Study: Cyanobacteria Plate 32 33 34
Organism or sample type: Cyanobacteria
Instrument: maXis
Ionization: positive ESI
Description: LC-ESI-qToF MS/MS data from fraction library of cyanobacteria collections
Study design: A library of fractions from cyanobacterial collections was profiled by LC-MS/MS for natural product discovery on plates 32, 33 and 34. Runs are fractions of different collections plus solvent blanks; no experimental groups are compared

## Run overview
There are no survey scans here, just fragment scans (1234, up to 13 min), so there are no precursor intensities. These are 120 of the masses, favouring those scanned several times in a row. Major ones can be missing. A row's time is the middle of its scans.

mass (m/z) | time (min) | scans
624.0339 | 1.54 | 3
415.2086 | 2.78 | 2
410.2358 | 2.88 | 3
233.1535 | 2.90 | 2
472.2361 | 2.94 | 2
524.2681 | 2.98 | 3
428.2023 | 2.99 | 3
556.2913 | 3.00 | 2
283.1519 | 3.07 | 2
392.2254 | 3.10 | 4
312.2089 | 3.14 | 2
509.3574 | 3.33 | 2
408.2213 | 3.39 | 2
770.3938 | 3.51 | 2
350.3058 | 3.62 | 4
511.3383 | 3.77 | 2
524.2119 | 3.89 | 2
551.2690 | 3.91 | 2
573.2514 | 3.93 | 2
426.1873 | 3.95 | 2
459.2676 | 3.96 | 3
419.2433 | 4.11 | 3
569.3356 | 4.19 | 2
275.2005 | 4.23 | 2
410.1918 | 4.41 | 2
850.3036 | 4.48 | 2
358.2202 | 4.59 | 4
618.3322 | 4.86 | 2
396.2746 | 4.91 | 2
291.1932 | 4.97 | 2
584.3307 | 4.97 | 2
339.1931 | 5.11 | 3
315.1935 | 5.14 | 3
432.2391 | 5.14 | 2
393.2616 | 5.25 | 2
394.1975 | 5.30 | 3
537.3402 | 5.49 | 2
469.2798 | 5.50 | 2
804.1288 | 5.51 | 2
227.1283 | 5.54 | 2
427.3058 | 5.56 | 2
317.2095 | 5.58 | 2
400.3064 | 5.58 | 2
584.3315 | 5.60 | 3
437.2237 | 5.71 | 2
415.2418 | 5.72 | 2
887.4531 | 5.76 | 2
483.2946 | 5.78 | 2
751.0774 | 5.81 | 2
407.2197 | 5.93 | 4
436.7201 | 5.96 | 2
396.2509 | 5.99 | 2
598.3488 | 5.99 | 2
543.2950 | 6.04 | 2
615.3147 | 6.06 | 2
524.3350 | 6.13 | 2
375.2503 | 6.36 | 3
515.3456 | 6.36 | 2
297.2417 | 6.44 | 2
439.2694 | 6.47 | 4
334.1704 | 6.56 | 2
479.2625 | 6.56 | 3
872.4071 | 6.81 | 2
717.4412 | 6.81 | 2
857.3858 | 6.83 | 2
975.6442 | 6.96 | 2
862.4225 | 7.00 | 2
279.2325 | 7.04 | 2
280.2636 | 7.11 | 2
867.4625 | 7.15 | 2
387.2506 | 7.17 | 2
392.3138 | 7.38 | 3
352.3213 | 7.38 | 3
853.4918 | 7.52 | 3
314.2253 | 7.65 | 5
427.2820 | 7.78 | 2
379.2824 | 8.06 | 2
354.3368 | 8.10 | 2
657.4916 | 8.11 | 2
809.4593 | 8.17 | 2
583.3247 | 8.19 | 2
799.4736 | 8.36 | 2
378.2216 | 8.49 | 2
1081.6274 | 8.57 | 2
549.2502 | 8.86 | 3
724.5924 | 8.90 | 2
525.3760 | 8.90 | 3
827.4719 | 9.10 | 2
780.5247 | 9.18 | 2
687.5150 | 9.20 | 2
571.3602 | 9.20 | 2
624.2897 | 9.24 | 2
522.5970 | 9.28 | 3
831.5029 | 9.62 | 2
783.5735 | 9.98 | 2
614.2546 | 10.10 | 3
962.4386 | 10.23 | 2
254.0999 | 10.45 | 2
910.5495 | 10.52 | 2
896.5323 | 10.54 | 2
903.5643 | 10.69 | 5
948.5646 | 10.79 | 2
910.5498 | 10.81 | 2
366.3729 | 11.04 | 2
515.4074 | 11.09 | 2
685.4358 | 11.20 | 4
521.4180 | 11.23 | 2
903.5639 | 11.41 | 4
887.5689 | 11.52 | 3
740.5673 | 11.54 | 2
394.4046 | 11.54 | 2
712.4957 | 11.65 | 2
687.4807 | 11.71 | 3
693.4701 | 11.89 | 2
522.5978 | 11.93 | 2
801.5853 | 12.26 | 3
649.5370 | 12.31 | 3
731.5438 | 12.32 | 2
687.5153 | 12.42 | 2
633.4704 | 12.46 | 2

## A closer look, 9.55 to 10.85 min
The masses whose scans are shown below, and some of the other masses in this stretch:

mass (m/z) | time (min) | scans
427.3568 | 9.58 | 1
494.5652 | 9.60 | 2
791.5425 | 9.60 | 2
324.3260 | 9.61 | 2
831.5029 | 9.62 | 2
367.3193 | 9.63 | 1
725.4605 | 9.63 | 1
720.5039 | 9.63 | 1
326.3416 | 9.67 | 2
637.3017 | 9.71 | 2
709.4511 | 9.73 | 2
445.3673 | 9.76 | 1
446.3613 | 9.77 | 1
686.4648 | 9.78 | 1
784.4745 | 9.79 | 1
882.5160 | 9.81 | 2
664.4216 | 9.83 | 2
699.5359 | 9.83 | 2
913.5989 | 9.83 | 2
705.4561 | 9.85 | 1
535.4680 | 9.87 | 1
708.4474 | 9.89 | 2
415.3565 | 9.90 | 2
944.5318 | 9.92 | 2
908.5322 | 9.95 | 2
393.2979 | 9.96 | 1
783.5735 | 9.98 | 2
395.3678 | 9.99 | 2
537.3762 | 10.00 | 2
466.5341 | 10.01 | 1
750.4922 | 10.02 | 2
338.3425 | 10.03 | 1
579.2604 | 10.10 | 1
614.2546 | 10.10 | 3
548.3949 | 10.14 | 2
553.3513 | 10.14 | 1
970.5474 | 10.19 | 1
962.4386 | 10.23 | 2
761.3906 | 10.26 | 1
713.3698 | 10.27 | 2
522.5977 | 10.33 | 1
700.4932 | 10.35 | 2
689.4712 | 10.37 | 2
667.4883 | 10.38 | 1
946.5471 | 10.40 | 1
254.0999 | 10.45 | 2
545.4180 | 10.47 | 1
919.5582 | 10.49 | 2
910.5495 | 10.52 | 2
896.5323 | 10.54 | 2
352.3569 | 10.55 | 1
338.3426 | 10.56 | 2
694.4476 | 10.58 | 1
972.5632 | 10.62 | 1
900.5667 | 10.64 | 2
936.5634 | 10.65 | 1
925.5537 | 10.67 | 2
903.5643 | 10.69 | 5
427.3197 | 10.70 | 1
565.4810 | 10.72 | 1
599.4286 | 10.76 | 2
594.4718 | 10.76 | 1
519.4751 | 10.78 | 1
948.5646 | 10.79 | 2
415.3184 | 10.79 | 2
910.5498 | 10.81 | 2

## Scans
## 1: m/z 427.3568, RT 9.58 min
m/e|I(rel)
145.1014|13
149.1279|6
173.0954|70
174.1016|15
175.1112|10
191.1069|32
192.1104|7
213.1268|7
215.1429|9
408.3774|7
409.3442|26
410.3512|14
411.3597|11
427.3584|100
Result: Ion C29H47O2+, likely [M+H]+ of C29H46O2; structure open. Estimated probability 0.93. Class: Steroids and steroid derivatives.
Annotated peaks:
  145.1014 C11H13+
  173.0954 C12H13O+
  175.1112 C12H15O+
  191.1069 C12H15O2+
  213.1268 C15H17O+
  215.1429 C15H19O+
  409.3442 C29H45O+ (H2O lost)
  427.3584 C29H47O2+ precursor
Ranked candidates for C29H46O2 [M+H]+:
  CCC(CCC(C)C1CCC2C3=C(CCC21C)C1(C)CCC(O)CC1=CC3=O)C(C)C: 31%
  other: 69%

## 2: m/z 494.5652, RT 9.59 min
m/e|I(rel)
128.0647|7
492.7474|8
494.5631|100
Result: Best ion formula, uncertain: C34H72N+. This scan alone may not settle the call.

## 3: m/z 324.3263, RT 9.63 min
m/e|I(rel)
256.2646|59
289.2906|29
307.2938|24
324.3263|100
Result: Ion formula C21H42NO+; adduct and structure open. Estimated probability 0.98.
Annotated peaks:
  256.2646 C16H34NO+ (C5H8 lost)
  289.2906 C21H37+ (H2O + NH3 lost)
  324.3263 C21H42NO+ precursor
Ranked candidates for C21H41NO [M+H]+:
  N-cyclopentylhexadecanamide, CCCCCCCCCCCCCCCC(=O)NC1CCCC1: 37%
  other: 63%

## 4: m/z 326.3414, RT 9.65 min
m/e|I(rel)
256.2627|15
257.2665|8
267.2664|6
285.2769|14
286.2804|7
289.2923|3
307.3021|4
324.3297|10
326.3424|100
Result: Tentatively amylamine-C16:0, CCCCCCCCCCCCCCCC(=O)NCCCCC or a related isomer (C21H43NO, [M+H]+).

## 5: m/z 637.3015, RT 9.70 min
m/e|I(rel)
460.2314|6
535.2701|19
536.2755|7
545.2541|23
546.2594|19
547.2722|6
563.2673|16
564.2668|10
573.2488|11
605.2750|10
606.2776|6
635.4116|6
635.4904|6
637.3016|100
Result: Ion C37H41N4O6+, likely [M+H]+ of C37H40N4O6; structure open. Estimated probability 0.91. Class: Tetrapyrroles and derivatives. This scan alone may not settle the call.
Annotated peaks:
  460.2314 C23H32N4O6+•
  535.2701 C33H35N4O3+ (C4H6O3 lost)
  545.2541 C34H33N4O3+ (C3H8O3 lost)
  546.2594 C31H36N3O6+ (C6H5N lost)
  547.2722 C34H35N4O3+ (C3H6O3 lost)
  563.2673 C34H35N4O4+ (C3H6O2 lost)
  573.2488 C35H33N4O4+
  605.2750 C36H37N4O5+ (CH4O lost)
  637.3016 C37H41N4O6+ precursor
Ranked candidates for C37H40N4O6 [M+H]+:
  C=Cc1c(C)c2cc3[nH]c(cc4nc(c(CC(=O)OC)c5nc(cc1[nH]2)C(C)=C5C(=O)OC)C(CCC(=O)OC)C4C)c(C)c3C=C: 30%
  C=Cc1cc2cc3[nH]c(cc4nc(cc5nc(cc1[nH]2)C(C)=C5CCC(=O)OC)C(CCC(=O)OC)=C4C)c(C)c3CCC(=O)OC: 3%
  other: 67%

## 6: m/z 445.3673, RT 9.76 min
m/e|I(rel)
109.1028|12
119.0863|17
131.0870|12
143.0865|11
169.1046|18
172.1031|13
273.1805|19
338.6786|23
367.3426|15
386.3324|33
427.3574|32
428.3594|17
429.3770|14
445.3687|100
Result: Best ion formula, uncertain: C29H49O3+.

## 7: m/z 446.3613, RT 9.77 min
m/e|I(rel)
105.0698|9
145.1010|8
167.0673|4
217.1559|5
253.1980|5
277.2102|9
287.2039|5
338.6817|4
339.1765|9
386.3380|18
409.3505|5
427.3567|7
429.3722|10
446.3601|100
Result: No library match. No formula scored well. Mass differences fit C2H4O2 to 386.3380. Low-mass fragments fit 145.1010 C11H13+, 105.0698 C8H9+.

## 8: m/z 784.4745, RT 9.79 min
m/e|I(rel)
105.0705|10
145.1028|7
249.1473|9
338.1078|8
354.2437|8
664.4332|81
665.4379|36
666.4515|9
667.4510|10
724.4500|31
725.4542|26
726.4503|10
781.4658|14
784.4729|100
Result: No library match. No formula scored well. Mass differences fit C2H4O2 to 724.4500. Low-mass fragments fit 105.0705 C8H9+.

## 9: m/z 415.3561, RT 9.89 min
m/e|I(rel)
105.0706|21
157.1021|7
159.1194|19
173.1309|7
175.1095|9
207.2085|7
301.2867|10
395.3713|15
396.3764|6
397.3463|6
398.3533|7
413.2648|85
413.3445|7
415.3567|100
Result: Ion formula C28H47O2+; adduct and structure open. This scan alone may not settle the call.

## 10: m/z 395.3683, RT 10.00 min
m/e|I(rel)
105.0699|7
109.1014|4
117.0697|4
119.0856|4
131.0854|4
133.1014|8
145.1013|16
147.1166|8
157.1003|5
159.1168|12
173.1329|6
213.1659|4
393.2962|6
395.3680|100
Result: Best ion formula, uncertain: C29H47+. Estimated probability 0.88. Class: Steroids and steroid derivatives.
Annotated peaks:
  105.0699 C8H9+
  109.1014 C8H13+
  117.0697 C9H9+
  119.0856 C9H11+
  131.0854 C10H11+
  133.1014 C10H13+
  145.1013 C11H13+
  147.1166 C11H15+
  157.1003 C12H13+
  159.1168 C12H15+
  173.1329 C13H17+
  395.3680 C29H47+ precursor
Ranked candidates:
  Ikshusterol, CCC(CCC(C)C1CCC2C3C(O)C=C4CC(O)CCC4(C)C3CCC12C)C(C)C as [M+H-2H2O]+: 19%
  Stigmast-4-ene-3,6-diol, CCC(CCC(C)C1CCC2C3CC(O)C4=CC(O)CCC4(C)C3CCC12C)C(C)C as [M+H-2H2O]+: 4%
  CCC(CCC(C)C1CCC2C3C=CC4=CC=CCC4(C)C3CCC12C)C(C)C as [M+H]+: 4%
  other: 73%

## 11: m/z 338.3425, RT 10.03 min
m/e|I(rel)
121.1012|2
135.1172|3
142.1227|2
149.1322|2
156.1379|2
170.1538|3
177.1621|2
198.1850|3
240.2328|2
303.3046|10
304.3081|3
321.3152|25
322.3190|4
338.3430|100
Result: Ion formula C22H44NO+; adduct and structure open. Estimated probability 1.00. Class: Fatty Acyls.
Annotated peaks:
  121.1012 C9H13+
  135.1172 C10H15+
  142.1227 C8H16NO+ (C14H28 lost)
  149.1322 C11H17+
  156.1379 C9H18NO+ (C13H26 lost)
  170.1538 C10H20NO+ (C12H24 lost)
  198.1850 C12H24NO+ (C10H20 lost)
  240.2328 C15H30NO+ (C7H14 lost)
  303.3046 C22H39+ (H2O + NH3 lost)
  321.3152 C22H41O+ (NH3 lost)
  338.3430 C22H44NO+ precursor

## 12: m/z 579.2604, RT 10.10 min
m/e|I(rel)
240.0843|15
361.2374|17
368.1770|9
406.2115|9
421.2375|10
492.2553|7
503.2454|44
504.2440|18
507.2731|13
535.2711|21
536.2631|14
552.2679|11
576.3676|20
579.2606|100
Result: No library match. No formula scored well. Mass differences fit CO2 to 535.2711.

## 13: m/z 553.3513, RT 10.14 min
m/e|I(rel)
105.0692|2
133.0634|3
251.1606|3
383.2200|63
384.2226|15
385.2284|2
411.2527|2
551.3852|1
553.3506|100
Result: Ion C32H50NaO6+, likely [M+Na]+ of C32H50O6; structure open. This ion alone may not settle the call. Estimated probability 0.72.
Annotated peaks:
  133.0634 C7H10NaO+
  251.1606 C13H24NaO3+
  553.3506 C32H50NaO6+ precursor

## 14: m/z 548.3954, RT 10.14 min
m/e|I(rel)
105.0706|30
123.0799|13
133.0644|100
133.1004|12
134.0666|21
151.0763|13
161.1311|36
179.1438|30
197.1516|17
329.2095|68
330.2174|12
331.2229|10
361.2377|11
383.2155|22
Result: Appears at about the same time as scan 13, and the two masses fit one molecule, C32H50O6, as [M+Na]+ there and [M+NH4]+ here. So this ion is probably C32H54NO6+.
Annotated peaks:
  105.0706 C8H9+
  123.0799 C8H11O+
  133.0644 C9H9O+
  133.1004 C10H13+
  151.0763 C9H11O2+
  179.1438 C12H19O+
  329.2095 C21H29O3+
  330.2174 C21H30O3+•
  361.2377 C22H33O4+ (C10H21NO2 lost)

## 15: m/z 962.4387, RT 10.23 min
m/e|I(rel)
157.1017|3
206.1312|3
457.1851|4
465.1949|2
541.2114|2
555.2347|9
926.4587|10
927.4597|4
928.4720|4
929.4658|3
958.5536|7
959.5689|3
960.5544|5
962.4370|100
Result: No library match. No formula scored well. Mass differences fit HCl to 926.4587. Low-mass fragments fit 157.1017 C12H13+.

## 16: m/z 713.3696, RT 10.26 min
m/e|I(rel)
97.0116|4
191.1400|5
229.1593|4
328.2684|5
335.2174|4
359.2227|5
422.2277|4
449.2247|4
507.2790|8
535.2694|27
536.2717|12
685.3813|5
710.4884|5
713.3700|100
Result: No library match. No formula scored well.

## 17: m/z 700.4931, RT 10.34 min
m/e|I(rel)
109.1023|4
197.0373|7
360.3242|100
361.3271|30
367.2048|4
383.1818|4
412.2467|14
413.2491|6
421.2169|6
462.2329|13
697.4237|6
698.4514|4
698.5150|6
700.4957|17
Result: Best ion formula, uncertain: C38H71NO8P+. This scan alone may not settle the call. Estimated probability 0.83.
Annotated peaks:
  360.3242 C24H42NO+
  412.2467 C18H39NO7P+
  700.4957 C38H71NO8P+ precursor

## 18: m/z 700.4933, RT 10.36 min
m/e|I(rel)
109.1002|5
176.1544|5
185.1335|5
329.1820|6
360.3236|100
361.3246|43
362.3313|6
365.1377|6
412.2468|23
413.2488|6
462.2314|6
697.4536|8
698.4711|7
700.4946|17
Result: Best ion formula, uncertain: C38H71NO8P+. Estimated probability 0.84. Class: Glycerophospholipids.
Annotated peaks:
  109.1002 C8H13+
  185.1335 C14H17+
  412.2468 C18H39NO7P+
  700.4946 C38H71NO8P+ precursor

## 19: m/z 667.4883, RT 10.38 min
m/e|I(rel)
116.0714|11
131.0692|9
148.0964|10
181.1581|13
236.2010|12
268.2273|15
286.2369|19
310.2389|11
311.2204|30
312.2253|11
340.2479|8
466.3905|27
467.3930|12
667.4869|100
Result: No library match. No formula scored well. Low-mass fragments fit 148.0964 C6H14NO3+, 116.0714 C5H10NO2+.

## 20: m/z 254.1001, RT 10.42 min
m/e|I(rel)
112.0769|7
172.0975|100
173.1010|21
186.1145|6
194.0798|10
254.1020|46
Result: Ion C10H17NNaO5+, likely [M+Na]+ of C10H17NO5; structure open. Estimated probability 0.91. Class: Carboxylic acids and derivatives.
Annotated peaks:
  172.0975 C8H14NO3+ (C2H3NaO2 lost)
  194.0798 C8H13NNaO3+ (C2H4O2 lost)
  254.1020 C10H17NNaO5+ precursor
Ranked candidates for C10H17NO5 [M+Na]+:
  2-[acetyl(2-acetyloxyethyl)amino]ethyl acetate, CC(=O)OCCN(CCOC(C)=O)C(C)=O: 42%
  (2-acetamido-3-acetyloxybutyl) acetate, CC(=O)NC(COC(C)=O)C(C)OC(C)=O: 4%
  CC(=O)OCC(COC(C)=O)N(C)C(C)=O (in silico): 3%
  other: 51%

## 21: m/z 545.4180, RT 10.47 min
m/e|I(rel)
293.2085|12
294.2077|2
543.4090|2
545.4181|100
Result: Best ion formula, uncertain: C32H58NaO5+. Estimated probability 0.75.
Annotated peaks:
  293.2085 C16H30NaO3+
  545.4181 C32H58NaO5+ precursor

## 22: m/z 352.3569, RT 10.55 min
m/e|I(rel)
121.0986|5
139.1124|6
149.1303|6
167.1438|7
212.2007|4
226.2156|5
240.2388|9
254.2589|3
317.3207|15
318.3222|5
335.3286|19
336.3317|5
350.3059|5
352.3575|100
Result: Ion formula C23H46NO+; adduct and structure open. Estimated probability 0.91.
Annotated peaks:
  139.1124 C9H15O+
  167.1438 C11H19O+ (C12H27N lost)
  212.2007 C13H26NO+ (C10H20 lost)
  226.2156 C14H28NO+ (C9H18 lost)
  317.3207 C23H41+ (H2O + NH3 lost)
  335.3286 C23H43O+ (NH3 lost)
  352.3575 C23H46NO+ precursor

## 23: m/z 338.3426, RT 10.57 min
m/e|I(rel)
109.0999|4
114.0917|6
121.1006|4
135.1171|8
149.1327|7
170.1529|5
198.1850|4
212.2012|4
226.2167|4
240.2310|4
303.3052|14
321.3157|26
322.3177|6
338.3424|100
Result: Ion C22H44NO+, likely [M+H]+ of C22H43NO; structure open. Estimated probability 0.96. Class: Fatty Acyls.
Annotated peaks:
  114.0917 C6H12NO+
  121.1006 C9H13+
  135.1171 C10H15+
  149.1327 C11H17+
  170.1529 C10H20NO+ (C12H24 lost)
  198.1850 C12H24NO+ (C10H20 lost)
  212.2012 C13H26NO+ (C9H18 lost)
  226.2167 C14H28NO+ (C8H16 lost)
  240.2310 C15H30NO+ (C7H14 lost)
  303.3052 C22H39+ (H2O + NH3 lost)
  321.3157 C22H41O+ (NH3 lost)
  338.3424 C22H44NO+ precursor

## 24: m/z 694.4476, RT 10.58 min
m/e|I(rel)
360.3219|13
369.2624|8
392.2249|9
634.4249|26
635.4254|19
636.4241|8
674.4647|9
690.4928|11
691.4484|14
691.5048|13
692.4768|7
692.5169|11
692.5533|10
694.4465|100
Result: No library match. No formula scored well. Mass differences fit C2H4O2 to 634.4249.

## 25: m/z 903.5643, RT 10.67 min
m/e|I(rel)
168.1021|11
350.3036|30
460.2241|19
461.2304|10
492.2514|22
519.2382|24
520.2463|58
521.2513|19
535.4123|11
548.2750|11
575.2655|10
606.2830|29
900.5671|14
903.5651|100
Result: Ion C55H75N4O7+, likely [M+H]+ of C55H74N4O7; structure open. Estimated probability 0.78. Class: Tetrapyrroles and derivatives.
Annotated peaks:
  168.1021 C9H14NO2+
  548.2750 C31H38N3O6+
  575.2655 C35H35N4O4+
  606.2830 C38H40NO6+

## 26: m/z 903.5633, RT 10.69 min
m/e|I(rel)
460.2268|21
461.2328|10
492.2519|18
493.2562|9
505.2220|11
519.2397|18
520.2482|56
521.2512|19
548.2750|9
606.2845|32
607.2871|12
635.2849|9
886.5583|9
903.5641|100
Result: Best ion formula, uncertain: C55H75N4O7+. Estimated probability 0.77. Class: Tetrapyrroles and derivatives. This scan alone may not settle the call.
Annotated peaks:
  460.2268 C32H30NO2+
  520.2482 C34H34NO4+
  548.2750 C31H38N3O6+
  606.2845 C38H40NO6+
  635.2849 C37H39N4O6+
  886.5583 C55H74N4O6+•
  903.5641 C55H75N4O7+ precursor

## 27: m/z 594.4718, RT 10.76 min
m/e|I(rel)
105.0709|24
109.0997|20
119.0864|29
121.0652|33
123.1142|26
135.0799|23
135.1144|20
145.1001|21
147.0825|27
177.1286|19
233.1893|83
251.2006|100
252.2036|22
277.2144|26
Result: Best ion formula, uncertain: C35H64NO6+. Estimated probability 0.63.
Annotated peaks:
  105.0709 C8H9+
  119.0864 C9H11+
  121.0652 C8H9O+
  135.0799 C9H11O+
  145.1001 C11H13+
  233.1893 C16H25O+
  251.2006 C16H27O2+
  277.2144 C18H29O2+

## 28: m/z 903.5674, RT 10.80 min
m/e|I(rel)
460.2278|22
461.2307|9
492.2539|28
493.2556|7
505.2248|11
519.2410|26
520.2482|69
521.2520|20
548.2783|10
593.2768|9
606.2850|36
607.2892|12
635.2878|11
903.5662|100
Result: Best ion formula, uncertain: C55H75N4O7+. Estimated probability 0.75. Class: Tetrapyrroles and derivatives. This scan alone may not settle the call.
Annotated peaks:
  460.2278 C32H30NO2+
  492.2539 C33H34NO3+
  520.2482 C34H34NO4+
  593.2768 C35H37N4O5+
  606.2850 C38H40NO6+
  635.2878 C37H39N4O6+
  903.5662 C55H75N4O7+ precursor

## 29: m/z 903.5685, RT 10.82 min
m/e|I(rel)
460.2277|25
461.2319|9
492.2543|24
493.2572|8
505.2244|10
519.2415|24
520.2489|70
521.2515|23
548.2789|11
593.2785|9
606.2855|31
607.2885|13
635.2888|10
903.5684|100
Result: Ion C55H75N4O7+, likely [M+H]+ of C55H74N4O7; structure open. Estimated probability 0.87. Class: Tetrapyrroles and derivatives.
Annotated peaks:
  460.2277 C32H30NO2+
  492.2543 C33H34NO3+
  519.2415 C32H31N4O3+
  520.2489 C34H34NO4+
  593.2785 C35H37N4O5+
  606.2855 C38H40NO6+
  635.2888 C37H39N4O6+
  903.5684 C55H75N4O7+ precursor
Ranked candidates for C55H74N4O7 [M+H]+:
  C=Cc1c(C)c2cc3nc(c4c5nc(cc6[nH]c(cc1[nH]2)c(C)c6CC)C(C)=C5C(=O)OC4(O)C(=O)OC)C(CCC(=O)OCC=C(C)CCCC(C)CCCC(C)CCCC(C)C)C3C: 18%
  C=Cc1c(C)c2cc3nc(c4c5nc(cc6[nH]c(cc1[nH]2)c(C)c6CC)C(C)=C5C1(O)OOC41C(=O)OC)C(CCC(=O)OCC=C(C)CCCC(C)CCCC(C)CCCC(C)C)C3C: 3%
  other: 79%

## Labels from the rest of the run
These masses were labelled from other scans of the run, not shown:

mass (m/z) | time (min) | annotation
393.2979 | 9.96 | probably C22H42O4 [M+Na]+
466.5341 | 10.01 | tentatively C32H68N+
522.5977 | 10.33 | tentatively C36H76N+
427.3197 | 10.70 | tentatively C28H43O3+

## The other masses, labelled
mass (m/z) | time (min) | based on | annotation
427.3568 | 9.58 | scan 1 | probably C29H46O2 [M+H]+
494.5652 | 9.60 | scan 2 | tentatively C34H72N+
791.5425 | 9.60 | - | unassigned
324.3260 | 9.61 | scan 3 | C21H42NO+
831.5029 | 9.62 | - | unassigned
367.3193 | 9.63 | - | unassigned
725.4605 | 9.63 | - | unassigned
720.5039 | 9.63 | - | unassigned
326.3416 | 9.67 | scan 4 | tentatively amylamine-C16:0 or an isomer, C21H43NO [M+H]+, usually a lab contaminant
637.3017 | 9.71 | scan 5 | probably C37H40N4O6 [M+H]+
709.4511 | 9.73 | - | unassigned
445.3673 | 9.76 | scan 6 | tentatively C29H49O3+
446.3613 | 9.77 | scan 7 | unassigned
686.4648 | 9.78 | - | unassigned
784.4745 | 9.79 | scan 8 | unassigned
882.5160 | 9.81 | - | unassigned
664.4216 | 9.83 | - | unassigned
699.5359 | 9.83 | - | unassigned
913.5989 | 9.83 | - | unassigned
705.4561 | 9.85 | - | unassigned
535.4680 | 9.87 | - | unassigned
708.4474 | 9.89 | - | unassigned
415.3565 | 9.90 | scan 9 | probably C28H47O2+
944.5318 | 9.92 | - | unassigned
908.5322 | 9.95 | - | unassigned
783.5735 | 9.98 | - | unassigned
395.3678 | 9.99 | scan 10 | tentatively C29H47+
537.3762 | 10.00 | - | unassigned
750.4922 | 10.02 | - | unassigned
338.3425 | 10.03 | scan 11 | C22H44NO+
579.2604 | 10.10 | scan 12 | unassigned
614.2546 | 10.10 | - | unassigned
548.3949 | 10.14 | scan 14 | probably C32H50O6 [M+NH4]+
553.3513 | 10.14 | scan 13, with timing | probably [M+Na]+ of the molecule that gives 548.3949 (C32H50O6)
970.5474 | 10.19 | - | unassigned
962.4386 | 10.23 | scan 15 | unassigned
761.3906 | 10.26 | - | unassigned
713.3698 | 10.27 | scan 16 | unassigned
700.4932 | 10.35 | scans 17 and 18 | tentatively C38H71NO8P+
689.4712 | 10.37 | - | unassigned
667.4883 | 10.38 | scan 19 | unassigned
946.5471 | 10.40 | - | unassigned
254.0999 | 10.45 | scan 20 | probably C10H17NO5 [M+Na]+
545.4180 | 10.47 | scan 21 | tentatively C32H58NaO5+
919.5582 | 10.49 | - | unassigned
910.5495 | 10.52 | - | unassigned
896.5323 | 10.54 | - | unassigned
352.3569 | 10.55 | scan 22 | C23H46NO+
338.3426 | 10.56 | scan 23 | probably C22H43NO [M+H]+
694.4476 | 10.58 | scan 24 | unassigned
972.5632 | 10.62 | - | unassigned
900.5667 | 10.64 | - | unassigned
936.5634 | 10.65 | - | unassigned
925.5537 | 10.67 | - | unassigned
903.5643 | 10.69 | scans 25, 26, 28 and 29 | probably C55H74N4O7 [M+H]+
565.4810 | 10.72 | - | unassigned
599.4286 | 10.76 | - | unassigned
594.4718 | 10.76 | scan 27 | tentatively C35H64NO6+
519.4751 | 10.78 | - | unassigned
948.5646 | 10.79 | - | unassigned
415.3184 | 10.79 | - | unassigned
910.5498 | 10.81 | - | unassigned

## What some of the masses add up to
- At 10.14 min, 2 masses probably come from one molecule, C32H50O6: 548.3949 [M+NH4]+ and 553.3513 [M+Na]+.